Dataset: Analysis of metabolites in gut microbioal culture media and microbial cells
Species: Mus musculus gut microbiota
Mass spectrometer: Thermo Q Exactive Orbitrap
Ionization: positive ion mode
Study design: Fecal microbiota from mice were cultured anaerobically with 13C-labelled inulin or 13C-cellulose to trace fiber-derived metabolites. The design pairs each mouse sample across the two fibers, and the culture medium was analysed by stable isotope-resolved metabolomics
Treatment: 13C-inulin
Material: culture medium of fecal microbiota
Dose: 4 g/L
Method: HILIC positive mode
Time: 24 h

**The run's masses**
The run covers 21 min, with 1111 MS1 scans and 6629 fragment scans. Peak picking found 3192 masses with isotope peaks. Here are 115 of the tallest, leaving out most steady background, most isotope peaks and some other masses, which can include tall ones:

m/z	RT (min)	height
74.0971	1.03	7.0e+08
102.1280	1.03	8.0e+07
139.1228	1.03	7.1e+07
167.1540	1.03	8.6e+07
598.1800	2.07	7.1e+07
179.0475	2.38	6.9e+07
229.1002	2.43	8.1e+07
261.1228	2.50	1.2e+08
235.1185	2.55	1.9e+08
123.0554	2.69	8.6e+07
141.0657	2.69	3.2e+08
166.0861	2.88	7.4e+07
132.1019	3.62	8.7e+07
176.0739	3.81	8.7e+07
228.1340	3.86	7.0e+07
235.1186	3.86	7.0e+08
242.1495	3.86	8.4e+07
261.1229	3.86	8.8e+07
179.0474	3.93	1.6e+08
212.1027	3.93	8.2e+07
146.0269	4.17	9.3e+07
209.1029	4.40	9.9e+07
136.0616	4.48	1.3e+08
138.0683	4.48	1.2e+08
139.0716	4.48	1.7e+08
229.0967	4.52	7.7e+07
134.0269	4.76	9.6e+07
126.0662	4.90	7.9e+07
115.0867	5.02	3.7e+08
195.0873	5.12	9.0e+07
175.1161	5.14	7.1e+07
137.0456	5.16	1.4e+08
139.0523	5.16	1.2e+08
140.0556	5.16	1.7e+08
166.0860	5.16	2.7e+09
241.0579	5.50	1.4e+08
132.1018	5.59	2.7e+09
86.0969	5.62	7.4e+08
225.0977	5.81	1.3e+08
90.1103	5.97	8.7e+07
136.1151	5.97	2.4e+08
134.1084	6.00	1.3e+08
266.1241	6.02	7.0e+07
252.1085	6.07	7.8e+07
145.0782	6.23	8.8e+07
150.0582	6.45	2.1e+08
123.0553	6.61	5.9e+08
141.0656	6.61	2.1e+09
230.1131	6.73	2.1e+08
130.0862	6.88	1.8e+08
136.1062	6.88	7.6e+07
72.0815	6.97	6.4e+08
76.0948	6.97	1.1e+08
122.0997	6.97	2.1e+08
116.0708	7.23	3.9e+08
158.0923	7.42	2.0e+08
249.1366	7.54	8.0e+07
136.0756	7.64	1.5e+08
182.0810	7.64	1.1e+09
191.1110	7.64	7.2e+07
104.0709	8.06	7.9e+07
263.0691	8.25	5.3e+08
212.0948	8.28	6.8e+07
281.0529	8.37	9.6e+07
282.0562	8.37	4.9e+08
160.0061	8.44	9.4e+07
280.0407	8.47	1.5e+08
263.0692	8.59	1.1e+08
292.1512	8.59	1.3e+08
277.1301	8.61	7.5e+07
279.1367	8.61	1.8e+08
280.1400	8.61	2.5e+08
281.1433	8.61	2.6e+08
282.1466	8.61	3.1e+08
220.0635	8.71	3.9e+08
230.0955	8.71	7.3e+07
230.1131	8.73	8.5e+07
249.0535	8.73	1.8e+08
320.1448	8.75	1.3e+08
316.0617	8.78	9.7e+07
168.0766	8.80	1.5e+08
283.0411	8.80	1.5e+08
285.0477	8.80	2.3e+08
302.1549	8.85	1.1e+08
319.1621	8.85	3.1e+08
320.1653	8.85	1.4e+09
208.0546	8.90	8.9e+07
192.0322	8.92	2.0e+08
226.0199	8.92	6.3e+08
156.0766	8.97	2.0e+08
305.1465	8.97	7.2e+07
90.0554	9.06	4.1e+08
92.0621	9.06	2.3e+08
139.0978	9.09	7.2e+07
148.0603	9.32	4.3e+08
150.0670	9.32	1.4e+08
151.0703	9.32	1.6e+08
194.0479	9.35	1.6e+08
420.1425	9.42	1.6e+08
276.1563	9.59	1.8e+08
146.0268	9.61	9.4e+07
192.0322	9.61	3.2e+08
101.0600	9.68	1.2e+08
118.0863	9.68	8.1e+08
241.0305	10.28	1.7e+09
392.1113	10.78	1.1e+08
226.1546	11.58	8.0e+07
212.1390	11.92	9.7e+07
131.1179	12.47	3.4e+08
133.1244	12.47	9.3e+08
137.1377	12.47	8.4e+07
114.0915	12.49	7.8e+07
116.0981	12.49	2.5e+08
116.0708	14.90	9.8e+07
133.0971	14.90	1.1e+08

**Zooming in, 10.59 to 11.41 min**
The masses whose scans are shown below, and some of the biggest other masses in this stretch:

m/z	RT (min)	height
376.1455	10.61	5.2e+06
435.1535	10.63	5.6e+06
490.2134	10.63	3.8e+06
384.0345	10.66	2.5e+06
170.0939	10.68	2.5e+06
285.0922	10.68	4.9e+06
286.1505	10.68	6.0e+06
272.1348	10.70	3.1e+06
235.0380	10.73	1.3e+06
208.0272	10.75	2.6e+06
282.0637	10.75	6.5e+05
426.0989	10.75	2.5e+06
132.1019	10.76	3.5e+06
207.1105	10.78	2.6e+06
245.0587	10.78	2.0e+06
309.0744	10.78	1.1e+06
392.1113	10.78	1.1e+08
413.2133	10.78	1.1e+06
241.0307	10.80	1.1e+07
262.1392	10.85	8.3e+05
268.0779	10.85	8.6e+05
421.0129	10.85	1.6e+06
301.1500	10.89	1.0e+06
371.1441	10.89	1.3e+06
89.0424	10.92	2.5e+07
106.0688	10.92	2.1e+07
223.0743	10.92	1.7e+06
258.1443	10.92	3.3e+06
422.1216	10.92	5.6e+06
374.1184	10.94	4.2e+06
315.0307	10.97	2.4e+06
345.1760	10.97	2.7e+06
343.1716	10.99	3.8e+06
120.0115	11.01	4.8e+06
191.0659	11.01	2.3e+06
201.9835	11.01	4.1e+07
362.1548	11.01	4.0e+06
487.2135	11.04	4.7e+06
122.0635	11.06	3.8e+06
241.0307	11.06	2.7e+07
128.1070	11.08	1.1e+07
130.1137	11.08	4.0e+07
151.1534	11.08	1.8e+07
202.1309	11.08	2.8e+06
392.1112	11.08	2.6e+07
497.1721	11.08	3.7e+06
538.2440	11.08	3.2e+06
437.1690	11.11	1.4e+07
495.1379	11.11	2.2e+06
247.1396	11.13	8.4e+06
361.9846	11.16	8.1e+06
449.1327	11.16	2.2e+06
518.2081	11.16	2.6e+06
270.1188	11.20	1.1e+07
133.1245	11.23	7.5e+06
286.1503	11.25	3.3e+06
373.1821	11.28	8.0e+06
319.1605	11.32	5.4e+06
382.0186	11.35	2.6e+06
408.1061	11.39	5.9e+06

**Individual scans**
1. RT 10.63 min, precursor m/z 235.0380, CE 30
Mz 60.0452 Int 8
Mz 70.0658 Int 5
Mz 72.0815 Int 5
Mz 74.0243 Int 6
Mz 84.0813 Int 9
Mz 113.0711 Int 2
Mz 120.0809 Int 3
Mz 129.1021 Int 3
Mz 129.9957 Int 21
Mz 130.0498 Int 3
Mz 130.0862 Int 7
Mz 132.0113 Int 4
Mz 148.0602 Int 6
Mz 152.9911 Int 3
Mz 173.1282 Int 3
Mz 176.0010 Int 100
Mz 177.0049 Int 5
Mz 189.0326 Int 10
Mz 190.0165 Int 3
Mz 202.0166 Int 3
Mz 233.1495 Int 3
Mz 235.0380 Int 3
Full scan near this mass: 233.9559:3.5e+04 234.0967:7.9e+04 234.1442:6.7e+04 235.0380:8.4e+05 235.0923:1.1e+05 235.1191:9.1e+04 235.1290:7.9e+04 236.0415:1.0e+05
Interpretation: Ion C7H11N2O5S+, likely [M+H]+ of C7H10N2O5S; structure open. Estimated probability 0.95.
Annotated peaks:
- 235.0380: precursor
- 189.0326: C6H9N2O3S+ (CH2O2 lost)
- 176.0010: C5H6NO4S+ (C2H5NO lost)
- 148.0602: C5H10NO4+ (C2HNOS lost)
- 132.0113: C4H6NO2S+
- 129.9957: C4H4NO2S+
- 84.0813: C5H10N+
- 74.0243: C2H4NO2+
- 72.0815: C4H10N+
- 70.0658: C4H8N+
- 60.0452: C2H6NO+

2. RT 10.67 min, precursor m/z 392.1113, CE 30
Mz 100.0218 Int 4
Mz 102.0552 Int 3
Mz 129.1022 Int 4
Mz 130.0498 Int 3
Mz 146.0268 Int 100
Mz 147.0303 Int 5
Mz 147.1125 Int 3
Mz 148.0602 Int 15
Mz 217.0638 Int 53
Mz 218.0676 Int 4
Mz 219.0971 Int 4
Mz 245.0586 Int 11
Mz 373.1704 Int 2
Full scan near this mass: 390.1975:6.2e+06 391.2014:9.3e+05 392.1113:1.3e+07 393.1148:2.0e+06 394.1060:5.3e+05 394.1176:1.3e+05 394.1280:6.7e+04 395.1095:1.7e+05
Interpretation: Ion C14H22N3O8S+, likely [M+H]+ of C14H21N3O8S; structure open. Estimated probability 0.94.
Annotated peaks:
- 245.0586: C9H13N2O4S+
- 217.0638: C8H13N2O3S+
- 148.0602: C5H10NO4+
- 146.0268: C5H8NO2S+
- 100.0218: C4H6NS+

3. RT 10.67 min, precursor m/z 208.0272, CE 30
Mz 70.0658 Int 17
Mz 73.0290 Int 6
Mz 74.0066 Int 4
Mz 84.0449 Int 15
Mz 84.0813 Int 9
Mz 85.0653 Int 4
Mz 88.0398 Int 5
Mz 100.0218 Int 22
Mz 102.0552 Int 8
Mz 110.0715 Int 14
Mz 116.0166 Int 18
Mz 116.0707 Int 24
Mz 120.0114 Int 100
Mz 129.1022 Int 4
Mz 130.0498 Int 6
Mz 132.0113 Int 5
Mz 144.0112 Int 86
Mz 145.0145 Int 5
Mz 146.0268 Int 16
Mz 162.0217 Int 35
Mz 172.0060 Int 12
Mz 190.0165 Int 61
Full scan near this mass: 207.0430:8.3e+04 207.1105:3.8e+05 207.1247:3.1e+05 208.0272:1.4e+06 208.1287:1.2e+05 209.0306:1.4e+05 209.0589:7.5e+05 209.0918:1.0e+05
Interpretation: The ion is C6H10NO5S+. Estimated probability 1.00. Likely class: Carboxylic acids and derivatives.
Annotated peaks:
- 190.0165: C6H8NO4S+ (H2O lost)
- 172.0060: C6H6NO3S+ (2 H2O lost)
- 162.0217: C5H8NO3S+ (CH2O2 lost)
- 146.0268: C5H8NO2S+ (CH2O3 lost)
- 144.0112: C5H6NO2S+ (CH2O2 + H2O lost)
- 132.0113: C4H6NO2S+ (C2H4O3 lost)
- 130.0498: C5H8NO3+ (CH2O2S lost)
- 120.0114: C3H6NO2S+ (C3H4O3 lost)
- 116.0707: C5H10NO2+ (CO3S lost)
- 116.0166: C4H6NOS+ (C2H4O4 lost)
- 102.0552: C4H8NO2+
- 100.0218: C4H6NS+
- 88.0398: C3H6NO2+
- 85.0653: C5H9O+
- 84.0813: C5H10N+
- 84.0449: C4H6NO+
- 74.0066: C2H4NS+
- 73.0290: C3H5O2+
- 70.0658: C4H8N+

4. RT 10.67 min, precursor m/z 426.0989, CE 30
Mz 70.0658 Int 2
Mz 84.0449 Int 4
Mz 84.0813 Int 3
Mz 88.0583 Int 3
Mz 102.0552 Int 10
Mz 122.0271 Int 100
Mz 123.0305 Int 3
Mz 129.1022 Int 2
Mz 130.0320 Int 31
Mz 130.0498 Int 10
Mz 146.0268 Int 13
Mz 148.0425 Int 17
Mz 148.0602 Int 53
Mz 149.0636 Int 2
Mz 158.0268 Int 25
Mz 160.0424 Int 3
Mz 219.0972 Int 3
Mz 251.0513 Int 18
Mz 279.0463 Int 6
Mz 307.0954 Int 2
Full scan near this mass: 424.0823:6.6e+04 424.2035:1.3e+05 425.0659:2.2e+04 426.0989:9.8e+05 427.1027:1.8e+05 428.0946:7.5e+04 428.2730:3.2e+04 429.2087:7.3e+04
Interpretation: Candidate ion formulas, none certain: C14H24N3O8S2+, score 0.75. If right, neutral C14H23N3O8S2, [M+H]+. If C14H24N3O8S2+: fragment formulas: 279.0463 C9H15N2O4S2+, 158.0268 C6H8NO2S+, 148.0602 C5H10NO4+, 148.0425 C5H10NO2S+, 146.0268 C5H8NO2S+, 130.0498 C5H8NO3+, 130.0320 C5H8NOS+, 122.0271 C3H8NO2S+, 102.0552 C4H8NO2+, 84.0449 C4H6NO+. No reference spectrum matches.

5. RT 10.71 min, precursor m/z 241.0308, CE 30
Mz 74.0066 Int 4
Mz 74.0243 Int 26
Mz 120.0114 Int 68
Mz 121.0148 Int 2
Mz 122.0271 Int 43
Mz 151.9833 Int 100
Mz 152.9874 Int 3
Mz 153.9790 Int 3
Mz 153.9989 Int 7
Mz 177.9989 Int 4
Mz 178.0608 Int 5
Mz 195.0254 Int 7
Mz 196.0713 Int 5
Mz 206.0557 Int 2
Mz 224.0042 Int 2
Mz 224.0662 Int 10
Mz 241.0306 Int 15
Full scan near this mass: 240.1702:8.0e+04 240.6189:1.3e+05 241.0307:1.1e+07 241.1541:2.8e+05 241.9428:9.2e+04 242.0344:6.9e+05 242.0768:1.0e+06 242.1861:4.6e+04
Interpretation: [M+H]+ of Cystine (C6H12N2O4S2); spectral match. O=C(O)C(N)CSSCC(N)C(=O)O.
Annotated peaks:
- 241.0306: precursor
- 195.0254: C5H11N2O2S2+ (CH2O2 lost)
- 177.9989: C5H8NO2S2+ (CH5NO2 lost)
- 153.9989: C3H8NO2S2+ (C3H5NO2 lost)
- 151.9833: C3H6NO2S2+ (C3H7NO2 lost)
- 122.0271: C3H8NO2S+
- 120.0114: C3H6NO2S+
- 74.0243: C2H4NO2+
- 74.0066: C2H4NS+

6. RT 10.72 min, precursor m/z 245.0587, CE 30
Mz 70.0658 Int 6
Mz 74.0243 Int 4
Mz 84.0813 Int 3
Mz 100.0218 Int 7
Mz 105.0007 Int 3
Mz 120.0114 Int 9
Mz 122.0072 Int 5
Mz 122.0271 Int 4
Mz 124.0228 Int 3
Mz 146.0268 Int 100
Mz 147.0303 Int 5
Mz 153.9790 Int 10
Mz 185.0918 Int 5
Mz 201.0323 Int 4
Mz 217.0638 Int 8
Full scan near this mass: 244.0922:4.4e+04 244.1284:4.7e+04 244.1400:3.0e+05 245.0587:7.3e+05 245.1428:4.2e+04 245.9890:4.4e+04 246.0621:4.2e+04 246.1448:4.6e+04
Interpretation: Elutes with scan 2, whose fragments include this mass, so it may be a piece broken off in the ion source. Without that clue: Ion formula probably C9H13N2O4S+. Estimated probability 0.86.
Annotated peaks:
- 217.0638: C8H13N2O3S+ (CO lost)
- 185.0918: C8H13N2O3+ (COS lost)
- 146.0268: C5H8NO2S+ (C4H5NO2 lost)
- 122.0271: C3H8NO2S+
- 120.0114: C3H6NO2S+
- 100.0218: C4H6NS+
- 70.0658: C4H8N+

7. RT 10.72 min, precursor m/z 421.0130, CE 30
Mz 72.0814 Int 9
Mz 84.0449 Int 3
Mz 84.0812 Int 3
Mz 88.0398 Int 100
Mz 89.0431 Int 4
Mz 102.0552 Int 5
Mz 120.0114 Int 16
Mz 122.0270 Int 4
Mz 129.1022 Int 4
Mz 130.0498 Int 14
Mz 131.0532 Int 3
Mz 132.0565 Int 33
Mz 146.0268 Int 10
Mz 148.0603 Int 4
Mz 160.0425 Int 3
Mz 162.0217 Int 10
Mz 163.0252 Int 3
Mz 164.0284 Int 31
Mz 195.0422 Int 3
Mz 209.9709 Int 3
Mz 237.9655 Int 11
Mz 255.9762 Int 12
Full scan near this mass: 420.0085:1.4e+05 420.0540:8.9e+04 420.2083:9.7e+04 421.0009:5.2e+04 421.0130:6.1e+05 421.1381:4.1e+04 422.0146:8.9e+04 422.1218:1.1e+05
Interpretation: Low-mass fragments fit 130.0498 C5H8NO3+, 102.0552 C4H8NO2+, 88.0398 C3H6NO2+, 72.0814 C4H10N+. Candidate ion formulas, none certain: C12H15N4O7P2S+, score 0.20. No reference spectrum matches.

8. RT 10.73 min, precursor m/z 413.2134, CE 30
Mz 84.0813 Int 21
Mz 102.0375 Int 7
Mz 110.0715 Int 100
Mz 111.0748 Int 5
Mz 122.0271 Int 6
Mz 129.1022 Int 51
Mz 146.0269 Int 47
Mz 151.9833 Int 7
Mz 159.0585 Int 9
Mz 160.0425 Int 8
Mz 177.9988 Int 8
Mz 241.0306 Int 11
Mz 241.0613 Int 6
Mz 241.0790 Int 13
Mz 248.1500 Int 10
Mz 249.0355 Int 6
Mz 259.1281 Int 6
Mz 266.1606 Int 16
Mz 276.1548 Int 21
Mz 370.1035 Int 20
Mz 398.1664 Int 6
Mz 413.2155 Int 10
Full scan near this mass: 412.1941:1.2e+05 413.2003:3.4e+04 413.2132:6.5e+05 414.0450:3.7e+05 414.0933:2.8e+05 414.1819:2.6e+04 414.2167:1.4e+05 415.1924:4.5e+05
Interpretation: Ion C17H29N6O6+, likely [M+H]+ of C17H28N6O6; structure open. Estimated probability 0.99.
Ranked candidates for C17H28N6O6 [M+H]+:
- NCCCCC(NC(=O)C(N)Cc1cnc[nH]1)C(=O)NC(CCC(=O)O)C(=O)O 0.50
- something else 0.50
Annotated peaks:
- 413.2155: precursor
- 276.1548: C11H22N3O5+
- 259.1281: C11H19N2O5+
- 129.1022: C6H13N2O+
- 110.0715: C5H8N3+
- 84.0813: C5H10N+

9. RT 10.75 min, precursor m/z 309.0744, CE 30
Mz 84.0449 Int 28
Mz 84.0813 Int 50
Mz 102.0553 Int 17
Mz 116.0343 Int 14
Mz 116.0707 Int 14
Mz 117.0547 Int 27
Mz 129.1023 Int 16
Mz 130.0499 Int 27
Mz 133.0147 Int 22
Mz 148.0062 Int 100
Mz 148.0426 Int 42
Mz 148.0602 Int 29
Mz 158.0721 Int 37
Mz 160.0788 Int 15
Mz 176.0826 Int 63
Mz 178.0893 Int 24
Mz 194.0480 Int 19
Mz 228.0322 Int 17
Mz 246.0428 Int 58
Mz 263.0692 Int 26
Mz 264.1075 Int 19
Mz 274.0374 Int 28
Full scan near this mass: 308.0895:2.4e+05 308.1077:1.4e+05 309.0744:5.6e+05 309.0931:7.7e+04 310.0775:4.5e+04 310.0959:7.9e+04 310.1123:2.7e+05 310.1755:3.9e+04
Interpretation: Ion C10H17N2O7S+, likely [M+H]+ of C10H16N2O7S; structure open. Estimated probability 0.94.
Annotated peaks:
- 274.0374: C10H12NO6S+ (H2O + NH3 lost)
- 263.0692: C9H15N2O5S+ (CH2O2 lost)
- 246.0428: C9H12NO5S+ (CH5NO2 lost)
- 228.0322: C9H10NO4S+
- 194.0480: C6H12NO4S+
- 178.0893: C7H16NO2S+
- 160.0788: C7H14NOS+
- 148.0602: C5H10NO4+
- 148.0426: C5H10NO2S+
- 148.0062: C4H6NO3S+
- 130.0499: C5H8NO3+
- 129.1023: C6H13N2O+
- 117.0547: C5H9O3+
- 116.0707: C5H10NO2+
- 116.0343: C4H6NO3+
- 102.0553: C4H8NO2+
- 84.0813: C5H10N+
- 84.0449: C4H6NO+

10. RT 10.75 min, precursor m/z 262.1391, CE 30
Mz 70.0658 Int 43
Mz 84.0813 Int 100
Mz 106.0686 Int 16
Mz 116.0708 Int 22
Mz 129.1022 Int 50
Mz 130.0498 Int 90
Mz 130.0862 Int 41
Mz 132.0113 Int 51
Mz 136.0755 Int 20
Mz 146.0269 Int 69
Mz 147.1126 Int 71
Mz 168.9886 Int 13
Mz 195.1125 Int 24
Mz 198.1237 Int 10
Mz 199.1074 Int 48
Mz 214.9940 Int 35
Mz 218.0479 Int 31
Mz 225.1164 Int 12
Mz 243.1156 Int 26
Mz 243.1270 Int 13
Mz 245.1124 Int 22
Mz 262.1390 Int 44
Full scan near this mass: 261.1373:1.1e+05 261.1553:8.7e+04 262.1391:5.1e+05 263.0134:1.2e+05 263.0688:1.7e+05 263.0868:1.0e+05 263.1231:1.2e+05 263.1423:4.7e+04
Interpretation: Ion C10H20N3O5+, likely [M+H]+ of C10H19N3O5; structure open. Estimated probability 0.95.
Annotated peaks:
- 262.1390: precursor
- 245.1124: C10H17N2O5+ (NH3 lost)
- 199.1074: C9H15N2O3+ (CH5NO2 lost)
- 198.1237: C9H16N3O2+ (CH2O2 + H2O lost)
- 147.1126: C6H15N2O2+
- 136.0755: C8H10NO+
- 130.0862: C6H12NO2+
- 130.0498: C5H8NO3+
- 129.1022: C6H13N2O+
- 116.0708: C5H10NO2+
- 84.0813: C5H10N+
- 70.0658: C4H8N+

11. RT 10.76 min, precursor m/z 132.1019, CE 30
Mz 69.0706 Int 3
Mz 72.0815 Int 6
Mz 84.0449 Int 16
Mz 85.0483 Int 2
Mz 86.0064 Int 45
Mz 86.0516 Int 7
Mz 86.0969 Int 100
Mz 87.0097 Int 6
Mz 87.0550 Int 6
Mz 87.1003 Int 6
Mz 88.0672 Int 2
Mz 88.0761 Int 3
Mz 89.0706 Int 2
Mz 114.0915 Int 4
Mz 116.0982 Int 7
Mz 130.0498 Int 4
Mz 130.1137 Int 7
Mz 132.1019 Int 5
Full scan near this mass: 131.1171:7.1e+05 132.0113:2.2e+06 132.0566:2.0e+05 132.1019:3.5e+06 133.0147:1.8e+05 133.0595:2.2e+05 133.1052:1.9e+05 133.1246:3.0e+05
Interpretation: The ion is C6H14NO2+. May be an in-source fragment. Estimated probability 1.00.
Annotated peaks:
- 132.1019: precursor
- 86.0969: C5H12N+ (CH2O2 lost)
- 84.0449: C4H6NO+
- 72.0815: C4H10N+ (C2H4O2 lost)

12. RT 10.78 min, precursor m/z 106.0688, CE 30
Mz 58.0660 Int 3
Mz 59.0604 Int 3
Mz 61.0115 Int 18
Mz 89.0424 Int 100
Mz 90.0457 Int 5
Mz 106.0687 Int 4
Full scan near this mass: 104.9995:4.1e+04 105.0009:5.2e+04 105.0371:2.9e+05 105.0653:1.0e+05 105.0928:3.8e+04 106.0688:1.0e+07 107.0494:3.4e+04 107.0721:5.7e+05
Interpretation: The ion is C4H12NS+. Estimated probability 1.00.
Annotated peaks:
- 106.0687: precursor
- 89.0424: C4H9S+ (NH3 lost)
- 61.0115: C2H5S+ (C2H7N lost)

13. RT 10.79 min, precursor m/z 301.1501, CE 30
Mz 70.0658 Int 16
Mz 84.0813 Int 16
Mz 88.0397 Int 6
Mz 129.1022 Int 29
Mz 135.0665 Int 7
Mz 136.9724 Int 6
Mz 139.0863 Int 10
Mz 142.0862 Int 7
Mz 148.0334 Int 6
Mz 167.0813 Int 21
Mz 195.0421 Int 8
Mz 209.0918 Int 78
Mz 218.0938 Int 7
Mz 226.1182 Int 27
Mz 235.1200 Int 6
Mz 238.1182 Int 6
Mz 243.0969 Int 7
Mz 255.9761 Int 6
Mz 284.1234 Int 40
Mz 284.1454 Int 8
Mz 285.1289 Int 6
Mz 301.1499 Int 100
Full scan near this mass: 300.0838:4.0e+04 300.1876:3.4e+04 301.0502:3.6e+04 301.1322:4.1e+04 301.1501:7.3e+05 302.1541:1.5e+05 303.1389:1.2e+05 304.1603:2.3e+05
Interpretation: Ion formula probably C12H21N4O5+. Estimated probability 0.82.
Annotated peaks:
- 301.1499: precursor
- 284.1234: C12H18N3O5+ (NH3 lost)
- 243.0969: C10H15N2O5+ (C2H6N2 lost)
- 238.1182: C11H16N3O3+ (CH5NO2 lost)
- 235.1200: C11H15N4O2+
- 226.1182: C10H16N3O3+ (C2H5NO2 lost)
- 209.0918: C10H13N2O3+ (C2H8N2O2 lost)
- 167.0813: C8H11N2O2+
- 142.0862: C7H12NO2+
- 139.0863: C7H11N2O+
- 135.0665: C6H7N4+
- 129.1022: C6H13N2O+
- 88.0397: C3H6NO2+
- 84.0813: C5H10N+
- 70.0658: C4H8N+

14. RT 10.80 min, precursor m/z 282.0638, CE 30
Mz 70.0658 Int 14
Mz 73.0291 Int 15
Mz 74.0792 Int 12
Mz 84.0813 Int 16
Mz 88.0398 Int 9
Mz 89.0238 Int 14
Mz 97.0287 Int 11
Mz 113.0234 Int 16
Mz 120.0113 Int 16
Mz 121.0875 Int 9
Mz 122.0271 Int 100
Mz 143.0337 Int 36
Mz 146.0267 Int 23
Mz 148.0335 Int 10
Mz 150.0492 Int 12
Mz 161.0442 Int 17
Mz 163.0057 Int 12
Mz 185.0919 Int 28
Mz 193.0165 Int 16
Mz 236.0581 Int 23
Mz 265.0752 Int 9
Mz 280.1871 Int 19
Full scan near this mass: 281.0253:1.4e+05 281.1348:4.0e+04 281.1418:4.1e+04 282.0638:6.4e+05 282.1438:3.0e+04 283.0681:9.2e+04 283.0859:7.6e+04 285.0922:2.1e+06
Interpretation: Ion formula probably C9H16NO7S+. Estimated probability 0.60.
Annotated peaks:
- 236.0581: C8H14NO5S+ (CH2O2 lost)
- 193.0165: C6H9O5S+ (C3H7NO2 lost)
- 163.0057: C5H7O4S+
- 161.0442: C6H9O5+
- 146.0267: C5H8NO2S+
- 143.0337: C6H7O4+
- 122.0271: C3H8NO2S+
- 120.0113: C3H6NO2S+
- 113.0234: C5H5O3+
- 97.0287: C5H5O2+
- 89.0238: C3H5O3+
- 88.0398: C3H6NO2+
- 84.0813: C5H10N+
- 73.0291: C3H5O2+
- 70.0658: C4H8N+

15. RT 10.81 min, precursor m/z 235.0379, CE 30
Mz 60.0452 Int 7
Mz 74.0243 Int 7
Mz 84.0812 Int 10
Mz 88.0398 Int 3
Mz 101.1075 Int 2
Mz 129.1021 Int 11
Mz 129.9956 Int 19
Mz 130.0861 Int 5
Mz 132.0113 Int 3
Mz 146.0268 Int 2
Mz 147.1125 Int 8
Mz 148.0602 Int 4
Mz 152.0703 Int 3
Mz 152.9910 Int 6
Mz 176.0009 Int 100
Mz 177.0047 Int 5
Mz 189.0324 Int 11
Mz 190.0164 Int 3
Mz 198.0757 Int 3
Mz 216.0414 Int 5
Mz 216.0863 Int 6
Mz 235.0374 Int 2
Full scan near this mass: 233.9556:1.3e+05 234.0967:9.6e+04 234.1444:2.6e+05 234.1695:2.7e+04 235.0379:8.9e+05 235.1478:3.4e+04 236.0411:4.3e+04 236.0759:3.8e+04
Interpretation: Ion C7H11N2O5S+, likely [M+H]+ of C7H10N2O5S; structure open. Estimated probability 0.95.
Annotated peaks:
- 235.0374: precursor
- 189.0324: C6H9N2O3S+ (CH2O2 lost)
- 176.0009: C5H6NO4S+ (C2H5NO lost)
- 129.9956: C4H4NO2S+
- 84.0812: C5H10N+
- 74.0243: C2H4NO2+
- 60.0452: C2H6NO+

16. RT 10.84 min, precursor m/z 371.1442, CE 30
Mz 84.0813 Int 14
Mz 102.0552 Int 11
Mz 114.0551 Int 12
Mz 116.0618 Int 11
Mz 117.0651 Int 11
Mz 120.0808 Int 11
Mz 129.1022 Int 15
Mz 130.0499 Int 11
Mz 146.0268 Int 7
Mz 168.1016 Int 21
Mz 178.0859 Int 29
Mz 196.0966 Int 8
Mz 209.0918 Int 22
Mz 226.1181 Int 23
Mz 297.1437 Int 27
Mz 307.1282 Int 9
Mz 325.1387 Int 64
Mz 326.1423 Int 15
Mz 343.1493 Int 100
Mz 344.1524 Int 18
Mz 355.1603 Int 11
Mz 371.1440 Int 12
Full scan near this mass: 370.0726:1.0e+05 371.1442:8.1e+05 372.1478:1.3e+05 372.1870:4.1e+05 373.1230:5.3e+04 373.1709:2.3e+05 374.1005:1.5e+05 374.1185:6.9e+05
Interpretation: Formula C16H22N2O8 ([M+H]+), rings plus double bonds: 7. No structure assigned.
Annotated peaks:
- 371.1440: precursor
- 343.1493: C15H23N2O7+ (CO lost)
- 325.1387: C15H21N2O6+ (CH2O2 lost)
- 307.1282: C15H19N2O5+ (CH2O2 + H2O lost)
- 297.1437: C14H21N2O5+ (C2H2O3 lost)
- 209.0918: C10H13N2O3+
- 196.0966: C10H14NO3+
- 178.0859: C10H12NO2+
- 168.1016: C9H14NO2+
- 130.0499: C5H8NO3+
- 129.1022: C6H13N2O+
- 120.0808: C8H10N+
- 117.0651: C4H9N2O2+
- 116.0618: C9H8+•
- 114.0551: C5H8NO2+
- 102.0552: C4H8NO2+
- 84.0813: C5H10N+

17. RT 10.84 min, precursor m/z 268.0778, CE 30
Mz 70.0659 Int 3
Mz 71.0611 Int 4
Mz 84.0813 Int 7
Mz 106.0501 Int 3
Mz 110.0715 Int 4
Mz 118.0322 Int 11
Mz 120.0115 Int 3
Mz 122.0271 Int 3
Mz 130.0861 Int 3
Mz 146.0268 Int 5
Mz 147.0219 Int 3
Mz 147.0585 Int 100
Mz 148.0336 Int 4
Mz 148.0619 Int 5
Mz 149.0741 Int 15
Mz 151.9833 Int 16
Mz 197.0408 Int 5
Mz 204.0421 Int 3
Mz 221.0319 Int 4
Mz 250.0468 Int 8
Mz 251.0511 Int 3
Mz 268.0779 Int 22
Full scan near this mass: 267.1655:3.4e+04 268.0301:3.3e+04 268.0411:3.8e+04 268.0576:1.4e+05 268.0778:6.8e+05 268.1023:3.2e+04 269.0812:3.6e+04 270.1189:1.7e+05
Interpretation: Ion C8H18N3O3S2+, likely [M+H]+ of C8H17N3O3S2; structure open. Estimated probability 0.90. Likely class: Carboxylic acids and derivatives.
Ranked candidates for C8H17N3O3S2 [M+H]+:
- NCCC(=O)NCCSSCC(N)C(=O)O (in silico) 0.21
- something else 0.79
Annotated peaks:
- 268.0779: precursor
- 197.0408: C5H13N2O2S2+ (C3H5NO lost)
- 151.9833: C3H6NO2S2+
- 149.0741: C5H13N2OS+
- 147.0585: C5H11N2OS+
- 146.0268: C5H8NO2S+
- 118.0322: C4H8NOS+
- 84.0813: C5H10N+
- 71.0611: C3H7N2+

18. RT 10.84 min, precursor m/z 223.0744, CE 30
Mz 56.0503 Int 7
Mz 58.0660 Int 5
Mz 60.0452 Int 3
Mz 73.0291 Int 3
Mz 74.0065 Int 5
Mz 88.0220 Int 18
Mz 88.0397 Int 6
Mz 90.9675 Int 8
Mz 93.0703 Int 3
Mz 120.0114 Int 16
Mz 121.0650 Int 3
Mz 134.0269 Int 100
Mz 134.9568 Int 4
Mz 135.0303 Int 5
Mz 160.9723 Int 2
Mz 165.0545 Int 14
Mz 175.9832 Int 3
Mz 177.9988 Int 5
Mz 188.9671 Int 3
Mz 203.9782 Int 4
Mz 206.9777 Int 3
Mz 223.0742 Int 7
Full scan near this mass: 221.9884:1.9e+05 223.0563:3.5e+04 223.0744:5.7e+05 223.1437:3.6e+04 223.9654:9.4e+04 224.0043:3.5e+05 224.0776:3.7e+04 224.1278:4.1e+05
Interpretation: Likely Cystathionine, NC(CCSCC(N)C(=O)O)C(=O)O (C7H14N2O4S, [M+H]+). Estimated probability 0.75.
Ranked candidates for C7H14N2O4S [M+H]+:
- Cystathionine, NC(CCSCC(N)C(=O)O)C(=O)O 0.75
- something else 0.25
Annotated peaks:
- 223.0742: precursor
- 134.0269: C4H8NO2S+ (C3H7NO2 lost)
- 120.0114: C3H6NO2S+
- 88.0397: C3H6NO2+
- 88.0220: C3H6NS+
- 74.0065: C2H4NS+
- 58.0660: C3H8N+
- 56.0503: C3H6N+

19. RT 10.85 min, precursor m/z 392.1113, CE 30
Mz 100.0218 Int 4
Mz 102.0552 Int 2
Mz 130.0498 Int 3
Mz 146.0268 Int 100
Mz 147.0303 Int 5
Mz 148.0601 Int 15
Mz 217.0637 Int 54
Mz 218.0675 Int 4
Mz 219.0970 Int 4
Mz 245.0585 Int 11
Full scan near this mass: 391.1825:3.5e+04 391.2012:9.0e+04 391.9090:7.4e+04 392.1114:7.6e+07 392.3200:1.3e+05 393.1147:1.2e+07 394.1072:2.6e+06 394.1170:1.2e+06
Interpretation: Ion C14H22N3O8S+, likely [M+H]+ of C14H21N3O8S; structure open. Estimated probability 0.94. Likely class: Carboxylic acids and derivatives.
Annotated peaks:
- 245.0585: C9H13N2O4S+
- 217.0637: C8H13N2O3S+
- 148.0601: C5H10NO4+
- 146.0268: C5H8NO2S+

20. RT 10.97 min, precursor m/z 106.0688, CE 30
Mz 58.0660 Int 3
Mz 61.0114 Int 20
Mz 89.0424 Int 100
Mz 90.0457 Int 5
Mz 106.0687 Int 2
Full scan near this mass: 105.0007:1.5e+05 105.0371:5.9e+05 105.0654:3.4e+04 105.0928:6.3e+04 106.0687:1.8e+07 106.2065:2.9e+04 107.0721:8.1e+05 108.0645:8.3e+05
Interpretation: The ion is C4H12NS+. Estimated probability 1.00.
Annotated peaks:
- 106.0687: precursor
- 89.0424: C4H9S+ (NH3 lost)
- 61.0114: C2H5S+ (C2H7N lost)

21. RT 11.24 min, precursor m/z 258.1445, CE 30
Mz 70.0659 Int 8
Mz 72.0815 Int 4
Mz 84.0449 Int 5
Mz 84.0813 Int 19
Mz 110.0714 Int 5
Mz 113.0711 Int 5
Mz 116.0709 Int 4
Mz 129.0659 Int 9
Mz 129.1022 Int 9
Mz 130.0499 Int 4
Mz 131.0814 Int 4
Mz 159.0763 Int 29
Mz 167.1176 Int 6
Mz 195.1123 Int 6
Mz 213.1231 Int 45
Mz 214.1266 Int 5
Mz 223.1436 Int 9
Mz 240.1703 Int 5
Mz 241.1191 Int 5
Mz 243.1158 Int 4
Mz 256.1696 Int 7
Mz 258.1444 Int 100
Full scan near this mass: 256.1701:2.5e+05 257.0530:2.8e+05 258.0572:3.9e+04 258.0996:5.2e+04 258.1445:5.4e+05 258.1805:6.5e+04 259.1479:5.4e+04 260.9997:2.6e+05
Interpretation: Ion C11H20N3O4+, likely [M+H]+ of C11H19N3O4; structure open. Estimated probability 0.81. Likely class: Carboxylic acids and derivatives.
Annotated peaks:
- 258.1444: precursor
- 241.1191: C11H17N2O4+ (NH3 lost)
- 213.1231: C10H17N2O3+ (CH3NO lost)
- 195.1123: C10H15N2O2+ (CH5NO2 lost)
- 167.1176: C9H15N2O+ (C2H5NO3 lost)
- 159.0763: C6H11N2O3+ (C5H9NO lost)
- 131.0814: C5H11N2O2+
- 130.0499: C5H8NO3+
- 129.1022: C6H13N2O+
- 129.0659: C5H9N2O2+
- 116.0709: C5H10NO2+
- 113.0711: C5H9N2O+
- 110.0714: C5H8N3+
- 84.0813: C5H10N+
- 84.0449: C4H6NO+
- 72.0815: C4H10N+
- 70.0659: C4H8N+

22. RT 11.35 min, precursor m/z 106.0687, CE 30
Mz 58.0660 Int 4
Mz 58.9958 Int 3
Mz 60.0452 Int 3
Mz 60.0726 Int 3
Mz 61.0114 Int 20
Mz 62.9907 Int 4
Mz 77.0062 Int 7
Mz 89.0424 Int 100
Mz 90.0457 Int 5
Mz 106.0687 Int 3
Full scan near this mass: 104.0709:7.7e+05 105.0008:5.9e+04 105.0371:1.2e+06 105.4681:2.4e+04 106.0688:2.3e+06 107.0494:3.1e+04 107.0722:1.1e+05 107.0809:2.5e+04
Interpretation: Losses from the precursor: NH3 to 89.0424, C2H7N to 61.0114. Candidate ion formulas, none certain: C4H12NS+, score 0.28. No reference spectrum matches.

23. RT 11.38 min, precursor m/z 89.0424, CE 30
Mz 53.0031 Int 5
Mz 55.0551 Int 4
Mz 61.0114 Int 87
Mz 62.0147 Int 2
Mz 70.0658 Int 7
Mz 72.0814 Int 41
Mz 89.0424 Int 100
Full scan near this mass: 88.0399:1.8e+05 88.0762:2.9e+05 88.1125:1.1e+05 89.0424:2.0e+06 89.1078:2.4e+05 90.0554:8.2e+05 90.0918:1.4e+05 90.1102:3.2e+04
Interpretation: This mass peaks at the same time as that of scan 12, which has this ion among its fragments, so it may be a piece broken off in the ion source. Without that clue: Losses from the precursor: C2H4 to 61.0114. No formula scored well. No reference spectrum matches.

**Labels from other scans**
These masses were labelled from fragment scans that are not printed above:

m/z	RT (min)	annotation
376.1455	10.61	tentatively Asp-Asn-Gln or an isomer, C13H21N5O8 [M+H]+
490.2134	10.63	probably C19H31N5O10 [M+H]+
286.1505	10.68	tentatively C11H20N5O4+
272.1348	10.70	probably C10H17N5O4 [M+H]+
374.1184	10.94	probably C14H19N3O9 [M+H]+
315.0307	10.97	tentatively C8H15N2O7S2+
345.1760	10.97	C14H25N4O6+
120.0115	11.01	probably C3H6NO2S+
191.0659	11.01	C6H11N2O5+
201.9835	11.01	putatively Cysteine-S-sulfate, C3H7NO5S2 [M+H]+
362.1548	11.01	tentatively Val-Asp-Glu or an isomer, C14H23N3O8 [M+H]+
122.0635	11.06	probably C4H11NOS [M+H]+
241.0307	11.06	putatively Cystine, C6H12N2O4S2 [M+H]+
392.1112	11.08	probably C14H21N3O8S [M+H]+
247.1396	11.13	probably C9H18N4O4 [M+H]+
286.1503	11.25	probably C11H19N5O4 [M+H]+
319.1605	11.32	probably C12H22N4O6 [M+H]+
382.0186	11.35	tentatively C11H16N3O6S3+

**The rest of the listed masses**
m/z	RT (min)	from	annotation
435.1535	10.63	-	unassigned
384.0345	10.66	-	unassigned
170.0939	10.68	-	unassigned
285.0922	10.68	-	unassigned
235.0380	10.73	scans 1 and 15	probably C7H10N2O5S [M+H]+
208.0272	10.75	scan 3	C6H10NO5S+
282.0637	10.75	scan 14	tentatively C9H16NO7S+
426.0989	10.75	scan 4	unassigned
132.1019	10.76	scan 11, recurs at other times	C6H14NO2+ (perhaps background, or a peak's tail)
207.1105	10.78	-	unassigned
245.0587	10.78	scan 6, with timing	C9H13N2O4S+, probably an in-source fragment of the molecule that gives 392.1113 (C14H21N3O8S)
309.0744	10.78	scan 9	probably C10H16N2O7S [M+H]+
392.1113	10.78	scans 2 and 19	probably C14H21N3O8S [M+H]+
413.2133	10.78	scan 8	probably C17H28N6O6 [M+H]+
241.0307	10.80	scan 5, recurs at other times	putatively Cystine, C6H12N2O4S2 [M+H]+ (perhaps background, or a peak's tail)
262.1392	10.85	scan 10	probably C10H19N3O5 [M+H]+
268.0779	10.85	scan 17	probably C8H17N3O3S2 [M+H]+
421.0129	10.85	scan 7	unassigned
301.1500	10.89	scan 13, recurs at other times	tentatively C12H21N4O5+ (perhaps background, or a peak's tail)
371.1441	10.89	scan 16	probably C16H22N2O8 [M+H]+
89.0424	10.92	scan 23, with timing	probably an in-source fragment of the molecule that gives 106.0688 (C4H12NS+)
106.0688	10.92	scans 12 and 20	C4H12NS+
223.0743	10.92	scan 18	likely Cystathionine, C7H14N2O4S [M+H]+
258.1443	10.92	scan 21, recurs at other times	probably C11H19N3O4 [M+H]+ (perhaps background, or a peak's tail)
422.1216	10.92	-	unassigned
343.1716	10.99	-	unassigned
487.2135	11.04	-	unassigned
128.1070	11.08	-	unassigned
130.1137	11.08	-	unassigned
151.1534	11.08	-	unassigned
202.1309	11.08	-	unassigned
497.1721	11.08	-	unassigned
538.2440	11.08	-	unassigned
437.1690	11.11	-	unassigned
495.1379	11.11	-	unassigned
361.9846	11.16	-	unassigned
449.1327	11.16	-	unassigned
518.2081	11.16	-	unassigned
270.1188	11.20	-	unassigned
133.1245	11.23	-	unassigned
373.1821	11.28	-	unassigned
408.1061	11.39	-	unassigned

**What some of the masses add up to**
- At 10.78 min, 2 masses probably come from one molecule, C14H21N3O8S: 392.1113 [M+H]+ and 245.0587 fragment.